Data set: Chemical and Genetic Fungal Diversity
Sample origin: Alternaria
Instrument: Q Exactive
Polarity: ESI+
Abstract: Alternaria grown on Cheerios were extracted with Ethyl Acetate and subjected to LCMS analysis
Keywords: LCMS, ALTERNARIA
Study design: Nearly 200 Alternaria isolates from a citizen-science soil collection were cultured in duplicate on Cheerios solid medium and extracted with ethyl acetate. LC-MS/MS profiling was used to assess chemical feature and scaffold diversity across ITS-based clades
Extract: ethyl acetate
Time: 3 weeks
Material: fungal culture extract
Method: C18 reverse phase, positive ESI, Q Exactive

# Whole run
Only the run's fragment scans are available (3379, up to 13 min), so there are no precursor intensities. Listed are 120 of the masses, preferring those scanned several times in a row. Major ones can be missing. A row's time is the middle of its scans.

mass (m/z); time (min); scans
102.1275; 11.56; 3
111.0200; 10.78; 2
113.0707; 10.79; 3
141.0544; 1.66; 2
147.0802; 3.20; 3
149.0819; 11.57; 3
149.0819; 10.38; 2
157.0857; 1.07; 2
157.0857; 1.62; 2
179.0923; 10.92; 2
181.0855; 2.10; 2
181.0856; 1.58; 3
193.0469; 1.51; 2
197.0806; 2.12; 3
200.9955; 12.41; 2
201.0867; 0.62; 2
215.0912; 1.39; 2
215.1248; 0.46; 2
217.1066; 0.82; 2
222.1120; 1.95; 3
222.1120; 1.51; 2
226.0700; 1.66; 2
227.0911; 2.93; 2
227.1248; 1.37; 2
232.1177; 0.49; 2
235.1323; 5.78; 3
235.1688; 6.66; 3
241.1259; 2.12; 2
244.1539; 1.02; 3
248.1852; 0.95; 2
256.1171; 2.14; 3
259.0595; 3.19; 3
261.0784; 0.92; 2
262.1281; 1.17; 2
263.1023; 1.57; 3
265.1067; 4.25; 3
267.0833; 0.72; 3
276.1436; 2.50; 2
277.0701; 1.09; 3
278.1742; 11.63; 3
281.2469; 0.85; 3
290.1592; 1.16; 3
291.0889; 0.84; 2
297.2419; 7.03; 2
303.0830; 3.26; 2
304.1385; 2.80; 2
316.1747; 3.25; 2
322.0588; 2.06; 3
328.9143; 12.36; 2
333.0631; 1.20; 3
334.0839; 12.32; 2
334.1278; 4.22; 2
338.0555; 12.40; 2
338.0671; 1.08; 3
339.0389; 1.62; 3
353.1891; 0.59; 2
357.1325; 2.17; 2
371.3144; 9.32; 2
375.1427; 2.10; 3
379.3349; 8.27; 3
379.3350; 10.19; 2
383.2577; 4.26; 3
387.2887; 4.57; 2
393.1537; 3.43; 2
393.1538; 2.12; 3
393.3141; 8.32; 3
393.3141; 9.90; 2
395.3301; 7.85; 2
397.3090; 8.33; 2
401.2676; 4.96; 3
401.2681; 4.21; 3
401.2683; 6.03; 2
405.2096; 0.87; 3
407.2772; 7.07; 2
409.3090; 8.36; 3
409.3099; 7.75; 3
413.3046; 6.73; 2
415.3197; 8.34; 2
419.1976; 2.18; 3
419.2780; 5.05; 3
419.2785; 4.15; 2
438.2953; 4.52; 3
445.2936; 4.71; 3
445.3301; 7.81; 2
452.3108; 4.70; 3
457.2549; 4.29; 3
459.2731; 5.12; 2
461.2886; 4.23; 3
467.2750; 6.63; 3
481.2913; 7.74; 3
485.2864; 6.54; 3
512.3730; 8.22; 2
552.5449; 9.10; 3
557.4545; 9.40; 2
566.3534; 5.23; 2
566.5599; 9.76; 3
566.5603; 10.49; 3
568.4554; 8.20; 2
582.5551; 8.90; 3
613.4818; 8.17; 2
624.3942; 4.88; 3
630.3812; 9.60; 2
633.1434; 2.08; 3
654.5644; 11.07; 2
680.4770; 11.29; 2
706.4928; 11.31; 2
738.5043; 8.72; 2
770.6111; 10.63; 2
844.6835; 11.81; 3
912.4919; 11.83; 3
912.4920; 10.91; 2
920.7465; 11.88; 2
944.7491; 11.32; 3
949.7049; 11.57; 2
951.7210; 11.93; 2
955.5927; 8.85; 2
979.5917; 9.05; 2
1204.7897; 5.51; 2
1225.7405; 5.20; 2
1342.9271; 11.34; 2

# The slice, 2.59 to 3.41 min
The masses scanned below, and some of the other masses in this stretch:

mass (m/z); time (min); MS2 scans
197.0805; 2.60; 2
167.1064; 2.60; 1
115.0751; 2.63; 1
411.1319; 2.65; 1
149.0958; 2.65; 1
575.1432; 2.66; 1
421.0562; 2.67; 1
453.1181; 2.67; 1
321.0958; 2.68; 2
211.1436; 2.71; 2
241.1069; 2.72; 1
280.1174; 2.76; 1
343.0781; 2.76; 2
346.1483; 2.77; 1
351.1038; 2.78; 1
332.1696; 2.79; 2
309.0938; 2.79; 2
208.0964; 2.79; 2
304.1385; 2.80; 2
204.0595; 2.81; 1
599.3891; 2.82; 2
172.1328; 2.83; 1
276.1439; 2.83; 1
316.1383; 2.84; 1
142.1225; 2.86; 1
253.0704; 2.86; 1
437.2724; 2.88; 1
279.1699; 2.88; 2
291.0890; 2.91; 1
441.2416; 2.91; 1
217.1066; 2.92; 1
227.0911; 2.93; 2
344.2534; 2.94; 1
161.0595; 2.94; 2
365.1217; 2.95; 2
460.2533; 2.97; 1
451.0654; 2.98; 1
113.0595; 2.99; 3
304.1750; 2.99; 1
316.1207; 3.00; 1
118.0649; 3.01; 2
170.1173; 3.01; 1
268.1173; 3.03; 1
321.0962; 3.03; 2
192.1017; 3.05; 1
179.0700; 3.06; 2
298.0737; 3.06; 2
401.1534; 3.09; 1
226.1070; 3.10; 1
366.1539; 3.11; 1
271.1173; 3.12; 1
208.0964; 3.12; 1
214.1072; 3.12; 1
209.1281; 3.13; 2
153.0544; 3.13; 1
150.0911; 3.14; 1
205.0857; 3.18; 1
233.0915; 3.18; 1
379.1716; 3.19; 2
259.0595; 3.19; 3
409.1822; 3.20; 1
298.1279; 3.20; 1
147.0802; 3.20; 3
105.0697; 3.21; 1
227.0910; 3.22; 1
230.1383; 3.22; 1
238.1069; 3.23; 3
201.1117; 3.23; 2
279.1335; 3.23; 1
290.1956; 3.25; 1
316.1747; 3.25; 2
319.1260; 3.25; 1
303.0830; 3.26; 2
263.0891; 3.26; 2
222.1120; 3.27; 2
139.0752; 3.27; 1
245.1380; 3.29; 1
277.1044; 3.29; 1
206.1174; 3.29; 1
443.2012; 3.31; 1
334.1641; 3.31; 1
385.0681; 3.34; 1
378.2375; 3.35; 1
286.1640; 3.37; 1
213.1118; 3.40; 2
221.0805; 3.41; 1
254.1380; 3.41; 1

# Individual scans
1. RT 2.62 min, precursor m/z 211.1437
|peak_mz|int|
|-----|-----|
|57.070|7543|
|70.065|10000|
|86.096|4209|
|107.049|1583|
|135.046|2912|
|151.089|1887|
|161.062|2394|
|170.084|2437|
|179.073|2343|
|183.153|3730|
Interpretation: Low-mass fragments fit 107.049 C7H7O+, 86.096 C5H12N+, 70.065 C4H8N+, 57.070 C4H9+. Commonly read as 86.096 (leucine or isoleucine immonium), 70.065 (proline immonium), though other structures fit. Formula candidates: C11H19N2O2+, score 0.12. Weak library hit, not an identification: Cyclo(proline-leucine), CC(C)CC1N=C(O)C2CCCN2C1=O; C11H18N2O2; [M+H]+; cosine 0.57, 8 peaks.

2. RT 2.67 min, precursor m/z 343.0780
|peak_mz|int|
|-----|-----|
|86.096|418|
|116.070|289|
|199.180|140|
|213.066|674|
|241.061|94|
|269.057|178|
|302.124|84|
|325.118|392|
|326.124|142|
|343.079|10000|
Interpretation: Low-mass fragments fit 116.070 C5H10NO2+, 86.096 C5H12N+. Commonly read as 86.096 (leucine or isoleucine immonium), though other structures fit.

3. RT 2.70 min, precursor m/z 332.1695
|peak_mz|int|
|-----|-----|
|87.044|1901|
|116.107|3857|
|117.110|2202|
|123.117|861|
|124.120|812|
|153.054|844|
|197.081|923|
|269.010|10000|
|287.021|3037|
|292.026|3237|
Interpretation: Low-mass fragments fit 153.054 C8H9O3+, 123.117 C9H15+, 116.107 C6H14NO+, 87.044 C4H7O2+.

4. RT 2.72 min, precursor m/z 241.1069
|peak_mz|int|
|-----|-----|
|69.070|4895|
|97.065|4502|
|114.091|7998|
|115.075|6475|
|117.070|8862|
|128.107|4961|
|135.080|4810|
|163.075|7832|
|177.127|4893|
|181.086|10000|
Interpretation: Likely formula C12H16O5 ([M+H]+, ion C12H17O5+).
Assigned peaks:
- 69.070 C5H9+ (C7H8O5 lost)
- 97.065 C6H9O+ (C6H8O4 lost)
- 115.075 C6H11O2+ (C6H6O3 lost)
- 117.070 C9H9+ (C3H8O5 lost)
- 135.080 C9H11O+ (C3H6O4 lost)
- 163.075 C10H11O2+ (C2H6O3 lost)
- 181.086 C10H13O3+ (C2H4O2 lost)

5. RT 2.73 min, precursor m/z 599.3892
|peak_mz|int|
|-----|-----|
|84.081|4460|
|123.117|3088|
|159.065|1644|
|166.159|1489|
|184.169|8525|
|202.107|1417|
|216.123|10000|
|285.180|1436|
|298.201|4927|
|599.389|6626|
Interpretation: Ion formula probably C31H55N2O9+.
Assigned peaks:
- 84.081 C5H10N+
- 123.117 C9H15+
- 159.065 C7H11O4+
- 166.159 C11H20N+
- 184.169 C11H22NO+
- 202.107 C9H16NO4+
- 216.123 C10H18NO4+
- 285.180 C14H25N2O4+
- 298.201 C16H28NO4+
- 599.389 C31H55N2O9+ precursor

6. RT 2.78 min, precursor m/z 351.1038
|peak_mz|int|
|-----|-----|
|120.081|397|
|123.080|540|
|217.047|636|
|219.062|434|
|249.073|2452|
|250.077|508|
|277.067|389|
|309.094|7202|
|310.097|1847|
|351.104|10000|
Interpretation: Likely formula C15H20O8 ([M+Na]+, ion C15H20NaO8+).
Assigned peaks:
- 123.080 C8H11O+
- 217.047 C10H10NaO4+ (C5H10O4 lost)
- 219.062 C10H12NaO4+ (C5H8O4 lost)
- 249.073 C11H14NaO5+ (C4H6O3 lost)
- 277.067 C12H14NaO6+ (C3H6O2 lost)
- 309.094 C13H18NaO7+ (C2H2O lost)
- 351.104 C15H20NaO8+ precursor

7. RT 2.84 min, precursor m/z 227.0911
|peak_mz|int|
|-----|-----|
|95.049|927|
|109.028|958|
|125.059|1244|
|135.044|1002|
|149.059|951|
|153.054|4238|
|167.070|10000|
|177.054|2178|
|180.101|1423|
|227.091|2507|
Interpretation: Likely formula C11H14O5 ([M+H]+, ion C11H15O5+).
Ranked candidates for C11H14O5 [M+H]+:
- Sarracenin, COC(=O)C1=COC2OC3CC1C2C(C)O3 17%
- COC(=O)C1=COC(C)C2COC(=O)CC12 6%
- COC(=O)C1=COC2OC3OC(C)CC2C13 4%
- something else 73%
Assigned peaks:
- 95.049 C6H7O+ (C5H8O4 lost)
- 109.028 C6H5O2+ (C5H10O3 lost)
- 125.059 C7H9O2+ (C4H6O3 lost)
- 135.044 C8H7O2+ (C3H8O3 lost)
- 149.059 C9H9O2+ (C2H6O3 lost)
- 153.054 C8H9O3+ (C3H6O2 lost)
- 167.070 C9H11O3+ (C2H4O2 lost)
- 177.054 C10H9O3+
- 227.091 C11H15O5+ precursor

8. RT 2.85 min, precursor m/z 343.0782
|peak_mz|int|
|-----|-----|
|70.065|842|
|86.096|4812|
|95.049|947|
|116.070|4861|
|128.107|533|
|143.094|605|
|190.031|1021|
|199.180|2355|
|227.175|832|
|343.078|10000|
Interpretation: Low-mass fragments fit 128.107 C7H14NO+, 116.070 C5H10NO2+, 95.049 C6H7O+, 86.096 C5H12N+, 70.065 C4H8N+. Commonly read as 86.096 (leucine or isoleucine immonium), 70.065 (proline immonium), though other structures fit.

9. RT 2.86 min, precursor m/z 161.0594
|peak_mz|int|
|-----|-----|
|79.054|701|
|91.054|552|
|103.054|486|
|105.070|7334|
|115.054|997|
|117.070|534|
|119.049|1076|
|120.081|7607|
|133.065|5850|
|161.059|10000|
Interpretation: Precursor loses CO to 133.065, C2H2O to 119.049, CH2O2 to 115.054. Low-mass fragments fit 117.070 C9H9+, 115.054 C9H7+, 105.070 C8H9+, 103.054 C8H7+, 91.054 C7H7+, 79.054 C6H7+.

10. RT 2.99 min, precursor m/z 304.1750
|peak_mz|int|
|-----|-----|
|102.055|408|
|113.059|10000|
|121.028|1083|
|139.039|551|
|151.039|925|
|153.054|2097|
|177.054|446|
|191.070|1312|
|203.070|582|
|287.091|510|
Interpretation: Likely formula C14H22O6 ([M+NH4]+, ion C14H26NO6+).
Ranked candidates for C14H22O6 [M+NH4]+:
- C=C(C)C(=O)OCCOCCOCCOC(=O)C(=C)C 53%
- 8-[2-(2-methylprop-2-enoyloxy)ethoxy]-8-oxooctanoic acid, C=C(C)C(=O)OCCOC(=O)CCCCCCC(=O)O 3%
- C=C(C)C(=O)OC(C)OCCOC(C)OC(=O)C(=C)C 3%
- something else 41%
Assigned peaks:
- 113.059 C6H9O2+ (C8H17NO4 lost)
- 121.028 C7H5O2+
- 139.039 C7H7O3+
- 151.039 C8H7O3+
- 153.054 C8H9O3+
- 191.070 C11H11O3+

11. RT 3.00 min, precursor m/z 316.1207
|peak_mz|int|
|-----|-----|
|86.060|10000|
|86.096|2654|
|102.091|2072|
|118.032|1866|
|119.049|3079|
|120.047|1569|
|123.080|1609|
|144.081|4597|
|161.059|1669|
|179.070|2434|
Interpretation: Likely formula C14H21NO5S ([M+H]+, ion C14H22NO5S+).
Assigned peaks:
- 86.060 C4H8NO+
- 86.096 C5H12N+
- 102.091 C5H12NO+
- 118.032 C4H8NOS+ (C10H14O4 lost)
- 119.049 C8H7O+ (C6H15NO4S lost)
- 120.047 C4H10NOS+ (C10H12O4 lost)
- 123.080 C8H11O+ (C6H11NO4S lost)
- 144.081 C10H10N+
- 161.059 C10H9O2+
- 179.070 C10H11O3+ (C4H11NO2S lost)

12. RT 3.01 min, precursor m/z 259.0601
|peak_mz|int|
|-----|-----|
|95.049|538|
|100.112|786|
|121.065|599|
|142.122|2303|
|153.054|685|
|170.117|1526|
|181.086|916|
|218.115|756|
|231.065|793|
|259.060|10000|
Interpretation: Precursor loses CO to 231.065. Low-mass fragments fit 153.054 C8H9O3+, 121.065 C8H9O+, 95.049 C6H7O+.

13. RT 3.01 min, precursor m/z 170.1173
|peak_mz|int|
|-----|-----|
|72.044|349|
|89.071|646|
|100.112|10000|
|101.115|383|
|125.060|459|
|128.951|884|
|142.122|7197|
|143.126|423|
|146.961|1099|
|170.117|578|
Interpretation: Composition C9H16NO2+; not identified further.
Assigned peaks:
- 100.112 C6H14N+ (C3H2O2 lost)
- 125.060 C7H9O2+ (C2H7N lost)
- 142.122 C8H16NO+ (CO lost)
- 170.117 C9H16NO2+ precursor

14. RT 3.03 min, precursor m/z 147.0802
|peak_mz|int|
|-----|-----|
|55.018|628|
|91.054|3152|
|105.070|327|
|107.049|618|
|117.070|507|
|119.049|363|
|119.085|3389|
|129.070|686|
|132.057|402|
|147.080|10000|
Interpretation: Composition C10H11O+; not identified further.
Assigned peaks:
- 55.018 C3H3O+ (C7H8 lost)
- 91.054 C7H7+ (C3H4O lost)
- 105.070 C8H9+ (C2H2O lost)
- 107.049 C7H7O+ (C3H4 lost)
- 117.070 C9H9+ (CH2O lost)
- 119.049 C8H7O+ (C2H4 lost)
- 119.085 C9H11+ (CO lost)
- 129.070 C10H9+ (H2O lost)
- 132.057 C9H8O+•
- 147.080 C10H11O+ precursor

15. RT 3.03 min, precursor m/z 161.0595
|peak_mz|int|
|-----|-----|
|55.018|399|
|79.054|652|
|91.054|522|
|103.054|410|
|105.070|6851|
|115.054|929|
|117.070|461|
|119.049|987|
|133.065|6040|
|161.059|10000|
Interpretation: Composition C10H9O2+; not identified further.
Assigned peaks:
- 55.018 C3H3O+ (C7H6O lost)
- 79.054 C6H7+ (C4H2O2 lost)
- 91.054 C7H7+ (C3H2O2 lost)
- 103.054 C8H7+ (C2H2O2 lost)
- 105.070 C8H9+ (C2O2 lost)
- 115.054 C9H7+ (CH2O2 lost)
- 117.070 C9H9+ (CO2 lost)
- 119.049 C8H7O+ (C2H2O lost)
- 133.065 C9H9O+ (CO lost)
- 161.059 C10H9O2+ precursor

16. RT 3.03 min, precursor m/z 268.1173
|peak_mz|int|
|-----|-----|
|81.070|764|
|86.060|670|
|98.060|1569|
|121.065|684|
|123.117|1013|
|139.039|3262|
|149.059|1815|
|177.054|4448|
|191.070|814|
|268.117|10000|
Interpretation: Composition C13H18NO5+; not identified further.
Assigned peaks:
- 81.070 C6H9+ (C7H9NO5 lost)
- 86.060 C4H8NO+ (C9H10O4 lost)
- 98.060 C5H8NO+ (C8H10O4 lost)
- 121.065 C8H9O+ (C5H9NO4 lost)
- 123.117 C9H15+ (C4H3NO5 lost)
- 139.039 C7H7O3+ (C6H11NO2 lost)
- 149.059 C9H9O2+ (C4H9NO3 lost)
- 177.054 C10H9O3+ (C3H9NO2 lost)
- 191.070 C11H11O3+ (C2H7NO2 lost)
- 268.117 C13H18NO5+ precursor

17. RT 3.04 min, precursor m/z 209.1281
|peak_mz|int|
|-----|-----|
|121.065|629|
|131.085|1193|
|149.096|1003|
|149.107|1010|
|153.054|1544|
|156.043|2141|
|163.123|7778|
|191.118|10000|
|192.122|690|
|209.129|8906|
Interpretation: Composition C11H17N2O2+; not identified further.
Assigned peaks:
- 121.065 C8H9O+ (C3H8N2O lost)
- 131.085 C10H11+ (CH6N2O2 lost)
- 149.096 C10H13O+ (CH4N2O lost)
- 149.107 C9H13N2+ (C2H4O2 lost)
- 163.123 C10H15N2+ (CH2O2 lost)
- 191.118 C11H15N2O+ (H2O lost)
- 209.129 C11H17N2O2+ precursor

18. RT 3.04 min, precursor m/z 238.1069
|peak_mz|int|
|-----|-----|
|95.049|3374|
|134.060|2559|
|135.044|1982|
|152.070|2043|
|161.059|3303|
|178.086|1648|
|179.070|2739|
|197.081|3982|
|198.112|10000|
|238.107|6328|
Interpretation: Composition C12H16NO4+; not identified further.
Assigned peaks:
- 95.049 C6H7O+ (C6H9NO3 lost)
- 134.060 C8H8NO+ (C4H8O3 lost)
- 135.044 C8H7O2+ (C4H9NO2 lost)
- 152.070 C8H10NO2+ (C4H6O2 lost)
- 161.059 C10H9O2+ (C2H7NO2 lost)
- 178.086 C10H12NO2+ (C2H4O2 lost)
- 179.070 C10H11O3+ (C2H5NO lost)
- 197.081 C10H13O4+ (C2H3N lost)
- 238.107 C12H16NO4+ precursor

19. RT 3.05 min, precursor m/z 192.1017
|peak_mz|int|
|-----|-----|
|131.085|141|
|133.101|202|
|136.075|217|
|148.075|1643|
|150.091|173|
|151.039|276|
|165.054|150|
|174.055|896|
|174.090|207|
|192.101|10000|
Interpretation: Composition C11H14NO2+; not identified further.
Assigned peaks:
- 131.085 C10H11+ (CH3NO2 lost)
- 133.101 C10H13+ (CHNO2 lost)
- 136.075 C8H10NO+ (C3H4O lost)
- 148.075 C9H10NO+ (C2H4O lost)
- 150.091 C9H12NO+ (C2H2O lost)
- 174.090 C11H12NO+ (H2O lost)
- 192.101 C11H14NO2+ precursor

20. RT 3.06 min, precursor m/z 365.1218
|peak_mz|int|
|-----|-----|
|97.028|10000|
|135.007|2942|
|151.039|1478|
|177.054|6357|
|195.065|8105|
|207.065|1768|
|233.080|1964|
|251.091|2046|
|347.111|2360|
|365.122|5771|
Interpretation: Ion formula probably C18H21O8+.
Assigned peaks:
- 97.028 C5H5O2+
- 151.039 C8H7O3+
- 177.054 C10H9O3+ (C8H12O5 lost)
- 195.065 C10H11O4+ (C8H10O4 lost)
- 207.065 C11H11O4+ (C7H10O4 lost)
- 233.080 C13H13O4+ (C5H8O4 lost)
- 251.091 C13H15O5+ (C5H6O3 lost)
- 347.111 C18H19O7+ (H2O lost)
- 365.122 C18H21O8+ precursor

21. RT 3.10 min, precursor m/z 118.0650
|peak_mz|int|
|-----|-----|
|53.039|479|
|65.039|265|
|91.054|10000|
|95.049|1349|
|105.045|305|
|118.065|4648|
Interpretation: Composition C8H8N+; not identified further.
Assigned peaks:
- 53.039 C4H5+ (C4H3N lost)
- 91.054 C7H7+ (HCN lost)
- 118.065 C8H8N+ precursor

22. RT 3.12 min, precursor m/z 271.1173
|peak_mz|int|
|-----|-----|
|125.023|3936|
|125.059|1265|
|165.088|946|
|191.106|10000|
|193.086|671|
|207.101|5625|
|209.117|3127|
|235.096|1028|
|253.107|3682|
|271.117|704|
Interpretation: Composition C13H19O6+; not identified further.
Assigned peaks:
- 125.023 C6H5O3+ (C7H14O3 lost)
- 125.059 C7H9O2+ (C6H10O4 lost)
- 191.106 C12H15O2+ (CH4O4 lost)
- 193.086 C11H13O3+ (C2H6O3 lost)
- 207.101 C12H15O3+ (CH2O2 + H2O lost)
- 209.117 C12H17O3+ (CH2O3 lost)
- 235.096 C13H15O4+ (2 H2O lost)
- 253.107 C13H17O5+ (H2O lost)
- 271.117 C13H19O6+ precursor

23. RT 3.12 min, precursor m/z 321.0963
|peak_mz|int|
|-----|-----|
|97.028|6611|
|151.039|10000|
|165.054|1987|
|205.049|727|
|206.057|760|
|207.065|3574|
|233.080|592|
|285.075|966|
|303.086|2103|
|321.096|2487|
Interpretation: Composition C16H17O7+; not identified further.
Assigned peaks:
- 97.028 C5H5O2+
- 151.039 C8H7O3+ (C8H10O4 lost)
- 165.054 C9H9O3+ (C7H8O4 lost)
- 205.049 C11H9O4+ (C5H8O3 lost)
- 207.065 C11H11O4+ (C5H6O3 lost)
- 233.080 C13H13O4+ (C3H4O3 lost)
- 285.075 C16H13O5+ (2 H2O lost)
- 303.086 C16H15O6+ (H2O lost)
- 321.096 C16H17O7+ precursor

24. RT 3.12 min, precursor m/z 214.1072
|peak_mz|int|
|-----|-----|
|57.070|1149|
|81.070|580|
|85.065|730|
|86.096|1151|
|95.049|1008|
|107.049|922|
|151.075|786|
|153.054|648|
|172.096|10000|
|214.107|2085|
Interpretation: Composition C10H16NO4+; not identified further.
Assigned peaks:
- 57.070 C4H9+ (C6H7NO4 lost)
- 81.070 C6H9+ (C4H7NO4 lost)
- 85.065 C5H9O+ (C5H7NO3 lost)
- 86.096 C5H12N+ (C5H4O4 lost)
- 95.049 C6H7O+ (C4H9NO3 lost)
- 107.049 C7H7O+ (C3H9NO3 lost)
- 151.075 C9H11O2+ (CH5NO2 lost)
- 153.054 C8H9O3+ (C2H7NO lost)
- 172.096 C8H14NO3+ (C2H2O lost)
- 214.107 C10H16NO4+ precursor

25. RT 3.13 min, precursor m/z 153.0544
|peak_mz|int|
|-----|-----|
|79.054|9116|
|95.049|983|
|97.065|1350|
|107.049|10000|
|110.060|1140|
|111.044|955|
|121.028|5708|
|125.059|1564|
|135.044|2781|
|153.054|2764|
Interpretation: Composition C8H9O3+; not identified further.
Assigned peaks:
- 79.054 C6H7+ (C2H2O3 lost)
- 95.049 C6H7O+ (C2H2O2 lost)
- 97.065 C6H9O+ (C2O2 lost)
- 107.049 C7H7O+ (CH2O2 lost)
- 111.044 C6H7O2+ (C2H2O lost)
- 121.028 C7H5O2+ (CH4O lost)
- 125.059 C7H9O2+ (CO lost)
- 135.044 C8H7O2+ (H2O lost)
- 153.054 C8H9O3+ precursor

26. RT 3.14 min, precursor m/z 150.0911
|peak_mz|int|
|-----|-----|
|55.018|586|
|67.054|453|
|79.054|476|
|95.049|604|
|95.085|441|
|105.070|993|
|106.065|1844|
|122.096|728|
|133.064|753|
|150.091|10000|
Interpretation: Composition C9H12NO+; not identified further. May be an in-source fragment.
Assigned peaks:
- 55.018 C3H3O+ (C6H9N lost)
- 67.054 C5H7+ (C4H5NO lost)
- 79.054 C6H7+ (C3H5NO lost)
- 95.049 C6H7O+ (C3H5N lost)
- 95.085 C7H11+ (C2HNO lost)
- 105.070 C8H9+ (CH3NO lost)
- 106.065 C7H8N+ (C2H4O lost)
- 122.096 C8H12N+ (CO lost)
- 133.064 C9H9O+ (NH3 lost)
- 150.091 C9H12NO+ precursor

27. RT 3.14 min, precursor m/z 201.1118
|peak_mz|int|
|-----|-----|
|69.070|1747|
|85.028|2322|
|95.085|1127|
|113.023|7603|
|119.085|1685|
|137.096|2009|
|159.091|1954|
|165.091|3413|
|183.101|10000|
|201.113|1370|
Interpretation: Composition C10H17O4+; not identified further.
Assigned peaks:
- 69.070 C5H9+ (C5H8O4 lost)
- 85.028 C4H5O2+ (C6H12O2 lost)
- 95.085 C7H11+ (C3H6O4 lost)
- 113.023 C5H5O3+ (C5H12O lost)
- 119.085 C9H11+
- 137.096 C9H13O+ (CH2O2 + H2O lost)
- 165.091 C10H13O2+ (2 H2O lost)
- 183.101 C10H15O3+ (H2O lost)
- 201.113 C10H17O4+ precursor

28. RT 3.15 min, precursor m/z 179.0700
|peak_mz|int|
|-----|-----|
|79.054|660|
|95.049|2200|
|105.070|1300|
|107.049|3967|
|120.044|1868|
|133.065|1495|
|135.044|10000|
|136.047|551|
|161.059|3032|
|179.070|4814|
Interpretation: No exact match. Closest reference: Caffeic acid, O=C(O)C=Cc1ccc(O)c(O)c1 ([M+H-H2O]+ 163.0390), shifted by +16.0313 (+CH4). (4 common, 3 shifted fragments) Ion formula C10H11O3+. Treat the relationship as a lead only.
Assigned peaks:
- 79.054 C6H7+ (C4H4O3 lost)
- 95.049 C6H7O+ (C4H4O2 lost)
- 105.070 C8H9+ (C2H2O3 lost)
- 107.049 C7H7O+ (C3H4O2 lost)
- 133.065 C9H9O+ (CH2O2 lost)
- 135.044 C8H7O2+ (C2H4O lost)
- 161.059 C10H9O2+ (H2O lost)
- 179.070 C10H11O3+ precursor

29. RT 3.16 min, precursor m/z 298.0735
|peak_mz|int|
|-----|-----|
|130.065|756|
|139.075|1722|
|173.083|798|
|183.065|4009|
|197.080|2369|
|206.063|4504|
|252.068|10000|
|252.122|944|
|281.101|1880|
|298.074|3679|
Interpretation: Likely formula C13H15NO5S ([M+H]+, ion C13H16NO5S+).
Assigned peaks:
- 130.065 C9H8N+ (C4H8O5S lost)
- 139.075 C8H11O2+ (C5H5NO3S lost)
- 183.065 C9H11O4+ (C4H5NOS lost)
- 197.080 C10H13O4+ (C3H3NOS lost)
- 206.063 C11H12NOS+ (C2H4O4 lost)
- 252.068 C12H14NO3S+ (CH2O2 lost)
- 298.074 C13H16NO5S+ precursor

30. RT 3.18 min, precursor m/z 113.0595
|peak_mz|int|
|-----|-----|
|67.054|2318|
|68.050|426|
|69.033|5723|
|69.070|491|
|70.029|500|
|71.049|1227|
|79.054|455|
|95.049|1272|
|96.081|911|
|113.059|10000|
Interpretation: Composition C6H9O2+; not identified further. May be an in-source fragment.
Assigned peaks:
- 67.054 C5H7+ (CH2O2 lost)
- 69.033 C4H5O+ (C2H4O lost)
- 69.070 C5H9+ (CO2 lost)
- 71.049 C4H7O+ (C2H2O lost)
- 95.049 C6H7O+ (H2O lost)
- 113.059 C6H9O2+ precursor

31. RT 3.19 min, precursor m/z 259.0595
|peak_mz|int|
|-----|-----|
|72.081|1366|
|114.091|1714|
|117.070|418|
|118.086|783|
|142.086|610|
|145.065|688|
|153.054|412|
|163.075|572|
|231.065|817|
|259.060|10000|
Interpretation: Precursor loses CO to 231.065. Low-mass fragments fit 153.054 C8H9O3+, 142.086 C7H12NO2+, 118.086 C5H12NO2+, 117.070 C9H9+, 114.091 C6H12NO+, 72.081 C4H10N+.

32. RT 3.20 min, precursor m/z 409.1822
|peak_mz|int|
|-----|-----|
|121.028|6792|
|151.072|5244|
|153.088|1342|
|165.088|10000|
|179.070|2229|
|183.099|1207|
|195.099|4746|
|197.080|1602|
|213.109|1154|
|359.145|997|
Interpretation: Formula candidates: C19H30NaO8+, score 0.20.

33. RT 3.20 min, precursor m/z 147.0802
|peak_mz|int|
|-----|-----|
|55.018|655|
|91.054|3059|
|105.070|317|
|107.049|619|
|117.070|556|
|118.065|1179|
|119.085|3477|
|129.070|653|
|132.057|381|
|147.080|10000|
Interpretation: Composition C10H11O+; not identified further.
Assigned peaks:
- 55.018 C3H3O+ (C7H8 lost)
- 91.054 C7H7+ (C3H4O lost)
- 105.070 C8H9+ (C2H2O lost)
- 107.049 C7H7O+ (C3H4 lost)
- 117.070 C9H9+ (CH2O lost)
- 119.085 C9H11+ (CO lost)
- 129.070 C10H9+ (H2O lost)
- 132.057 C9H8O+•
- 147.080 C10H11O+ precursor

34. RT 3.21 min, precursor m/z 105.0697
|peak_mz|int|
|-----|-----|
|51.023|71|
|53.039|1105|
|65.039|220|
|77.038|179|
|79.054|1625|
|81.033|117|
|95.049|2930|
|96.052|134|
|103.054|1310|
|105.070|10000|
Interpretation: Composition C8H9+; not identified further.

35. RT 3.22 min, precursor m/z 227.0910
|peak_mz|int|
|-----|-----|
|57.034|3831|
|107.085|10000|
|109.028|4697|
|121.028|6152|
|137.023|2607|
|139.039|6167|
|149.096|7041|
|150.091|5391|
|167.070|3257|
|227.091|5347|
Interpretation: Likely formula C11H14O5 ([M+H]+, ion C11H15O5+).
Ranked candidates for C11H14O5 [M+H]+:
- Sarracenin, COC(=O)C1=COC2OC3CC1C2C(C)O3 10%
- something else 90%
Assigned peaks:
- 57.034 C3H5O+ (C8H10O4 lost)
- 107.085 C8H11+ (C3H4O5 lost)
- 109.028 C6H5O2+ (C5H10O3 lost)
- 121.028 C7H5O2+ (C4H10O3 lost)
- 137.023 C7H5O3+ (C4H10O2 lost)
- 139.039 C7H7O3+ (C4H8O2 lost)
- 149.096 C10H13O+ (CH2O4 lost)
- 167.070 C9H11O3+ (C2H4O2 lost)
- 227.091 C11H15O5+ precursor

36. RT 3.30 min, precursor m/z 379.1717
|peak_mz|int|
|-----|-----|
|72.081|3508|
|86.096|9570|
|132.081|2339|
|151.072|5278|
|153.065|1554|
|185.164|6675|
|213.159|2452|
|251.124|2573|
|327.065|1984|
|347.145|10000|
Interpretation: Precursor loses CH4O to 347.145. Low-mass fragments fit 153.065 C7H9N2O2+, 132.081 C9H10N+, 86.096 C5H12N+, 72.081 C4H10N+. Commonly read as 86.096 (leucine or isoleucine immonium), though other structures fit. Formula candidates: C16H23N6O5+, score 0.30.

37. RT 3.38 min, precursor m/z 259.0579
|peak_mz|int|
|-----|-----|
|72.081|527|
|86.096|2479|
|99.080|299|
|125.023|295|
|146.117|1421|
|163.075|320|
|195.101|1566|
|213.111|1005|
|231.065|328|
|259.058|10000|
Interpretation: Low-mass fragments fit 125.023 C6H5O3+, 99.080 C6H11O+, 72.081 C4H10N+.

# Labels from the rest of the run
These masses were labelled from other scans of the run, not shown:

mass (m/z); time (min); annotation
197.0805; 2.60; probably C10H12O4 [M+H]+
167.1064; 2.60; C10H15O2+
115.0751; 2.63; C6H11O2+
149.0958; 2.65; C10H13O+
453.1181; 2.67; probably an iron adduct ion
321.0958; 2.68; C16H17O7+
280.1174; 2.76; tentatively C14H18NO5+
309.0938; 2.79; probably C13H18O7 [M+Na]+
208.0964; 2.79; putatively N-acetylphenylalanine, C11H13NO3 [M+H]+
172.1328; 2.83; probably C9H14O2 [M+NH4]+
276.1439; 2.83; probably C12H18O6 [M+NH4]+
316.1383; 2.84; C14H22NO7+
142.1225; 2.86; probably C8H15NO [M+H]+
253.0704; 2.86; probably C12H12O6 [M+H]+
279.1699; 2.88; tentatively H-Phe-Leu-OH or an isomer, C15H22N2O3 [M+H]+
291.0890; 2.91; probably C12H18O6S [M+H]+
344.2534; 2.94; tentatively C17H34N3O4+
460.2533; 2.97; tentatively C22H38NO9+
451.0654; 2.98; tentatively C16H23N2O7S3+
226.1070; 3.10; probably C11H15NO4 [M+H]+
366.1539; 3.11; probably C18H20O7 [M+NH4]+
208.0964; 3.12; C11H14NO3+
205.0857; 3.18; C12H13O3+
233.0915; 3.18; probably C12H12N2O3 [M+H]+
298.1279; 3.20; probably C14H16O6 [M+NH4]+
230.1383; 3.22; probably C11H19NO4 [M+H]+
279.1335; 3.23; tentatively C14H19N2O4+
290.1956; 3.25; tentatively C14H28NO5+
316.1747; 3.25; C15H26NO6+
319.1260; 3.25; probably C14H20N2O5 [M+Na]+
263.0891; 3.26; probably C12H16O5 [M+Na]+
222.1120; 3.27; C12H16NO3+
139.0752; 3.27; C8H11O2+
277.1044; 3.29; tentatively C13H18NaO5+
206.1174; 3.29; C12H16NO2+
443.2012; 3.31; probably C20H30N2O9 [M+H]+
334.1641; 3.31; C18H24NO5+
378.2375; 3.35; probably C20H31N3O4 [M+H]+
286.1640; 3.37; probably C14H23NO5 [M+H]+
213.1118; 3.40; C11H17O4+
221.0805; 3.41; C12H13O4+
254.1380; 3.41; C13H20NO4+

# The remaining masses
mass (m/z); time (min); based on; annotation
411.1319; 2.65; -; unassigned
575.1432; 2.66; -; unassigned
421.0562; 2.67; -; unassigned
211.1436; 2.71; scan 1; unassigned
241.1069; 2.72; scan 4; probably C12H16O5 [M+H]+
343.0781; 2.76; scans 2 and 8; unassigned
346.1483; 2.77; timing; probably [M+NH4]+ of the molecule that gives 351.1038 (C15H20O8)
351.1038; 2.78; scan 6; probably C15H20O8 [M+Na]+
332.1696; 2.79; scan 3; unassigned
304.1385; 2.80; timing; probably [M+NH4]+ of the molecule that gives 309.0938 (C13H18O7)
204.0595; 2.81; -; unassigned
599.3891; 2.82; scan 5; tentatively C31H55N2O9+
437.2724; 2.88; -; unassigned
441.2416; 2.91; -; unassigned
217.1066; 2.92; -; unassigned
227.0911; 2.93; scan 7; probably C11H14O5 [M+H]+
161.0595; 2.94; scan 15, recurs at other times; C10H9O2+ (perhaps background, or a peak's tail)
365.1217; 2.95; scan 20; tentatively C18H21O8+
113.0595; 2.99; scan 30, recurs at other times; C6H9O2+ (perhaps background, or a peak's tail)
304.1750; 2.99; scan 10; probably C14H22O6 [M+NH4]+
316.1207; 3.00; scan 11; probably C14H21NO5S [M+H]+
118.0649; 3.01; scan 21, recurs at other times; C8H8N+ (perhaps background, or a peak's tail)
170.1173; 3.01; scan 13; C9H16NO2+
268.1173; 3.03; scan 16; C13H18NO5+
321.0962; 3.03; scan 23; C16H17O7+
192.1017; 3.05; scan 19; C11H14NO2+
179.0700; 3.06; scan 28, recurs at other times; C10H11O3+ (perhaps background, or a peak's tail)
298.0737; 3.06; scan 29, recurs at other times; probably C13H15NO5S [M+H]+ (perhaps background, or a peak's tail)
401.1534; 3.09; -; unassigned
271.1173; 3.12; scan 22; C13H19O6+
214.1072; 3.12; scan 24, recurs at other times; C10H16NO4+ (perhaps background, or a peak's tail)
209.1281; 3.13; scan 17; C11H17N2O2+
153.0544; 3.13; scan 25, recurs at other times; C8H9O3+ (perhaps background, or a peak's tail)
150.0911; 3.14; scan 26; C9H12NO+
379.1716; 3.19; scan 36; unassigned
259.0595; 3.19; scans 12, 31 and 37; unassigned
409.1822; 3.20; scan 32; unassigned
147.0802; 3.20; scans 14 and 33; C10H11O+
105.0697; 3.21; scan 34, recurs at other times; probably C8H9+ (perhaps background, or a peak's tail)
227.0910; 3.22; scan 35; probably C11H14O5 [M+H]+
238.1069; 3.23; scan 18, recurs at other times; C12H16NO4+ (perhaps background, or a peak's tail)
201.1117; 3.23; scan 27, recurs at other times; C10H17O4+ (perhaps background, or a peak's tail)
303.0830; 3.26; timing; probably [M+Na]+ of the molecule that gives 298.1279 (C14H16O6)
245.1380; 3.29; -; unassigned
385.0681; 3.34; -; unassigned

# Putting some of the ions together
- At 2.78 min, 2 masses probably come from one molecule, C15H20O8: 351.1038 [M+Na]+ and 346.1483 [M+NH4]+.
- At 2.79 min, 2 masses probably come from one molecule, C13H18O7: 309.0938 [M+Na]+ and 304.1385 [M+NH4]+.
- At 3.20 min, 2 masses probably come from one molecule, C14H16O6: 298.1279 [M+NH4]+ and 303.0830 [M+Na]+.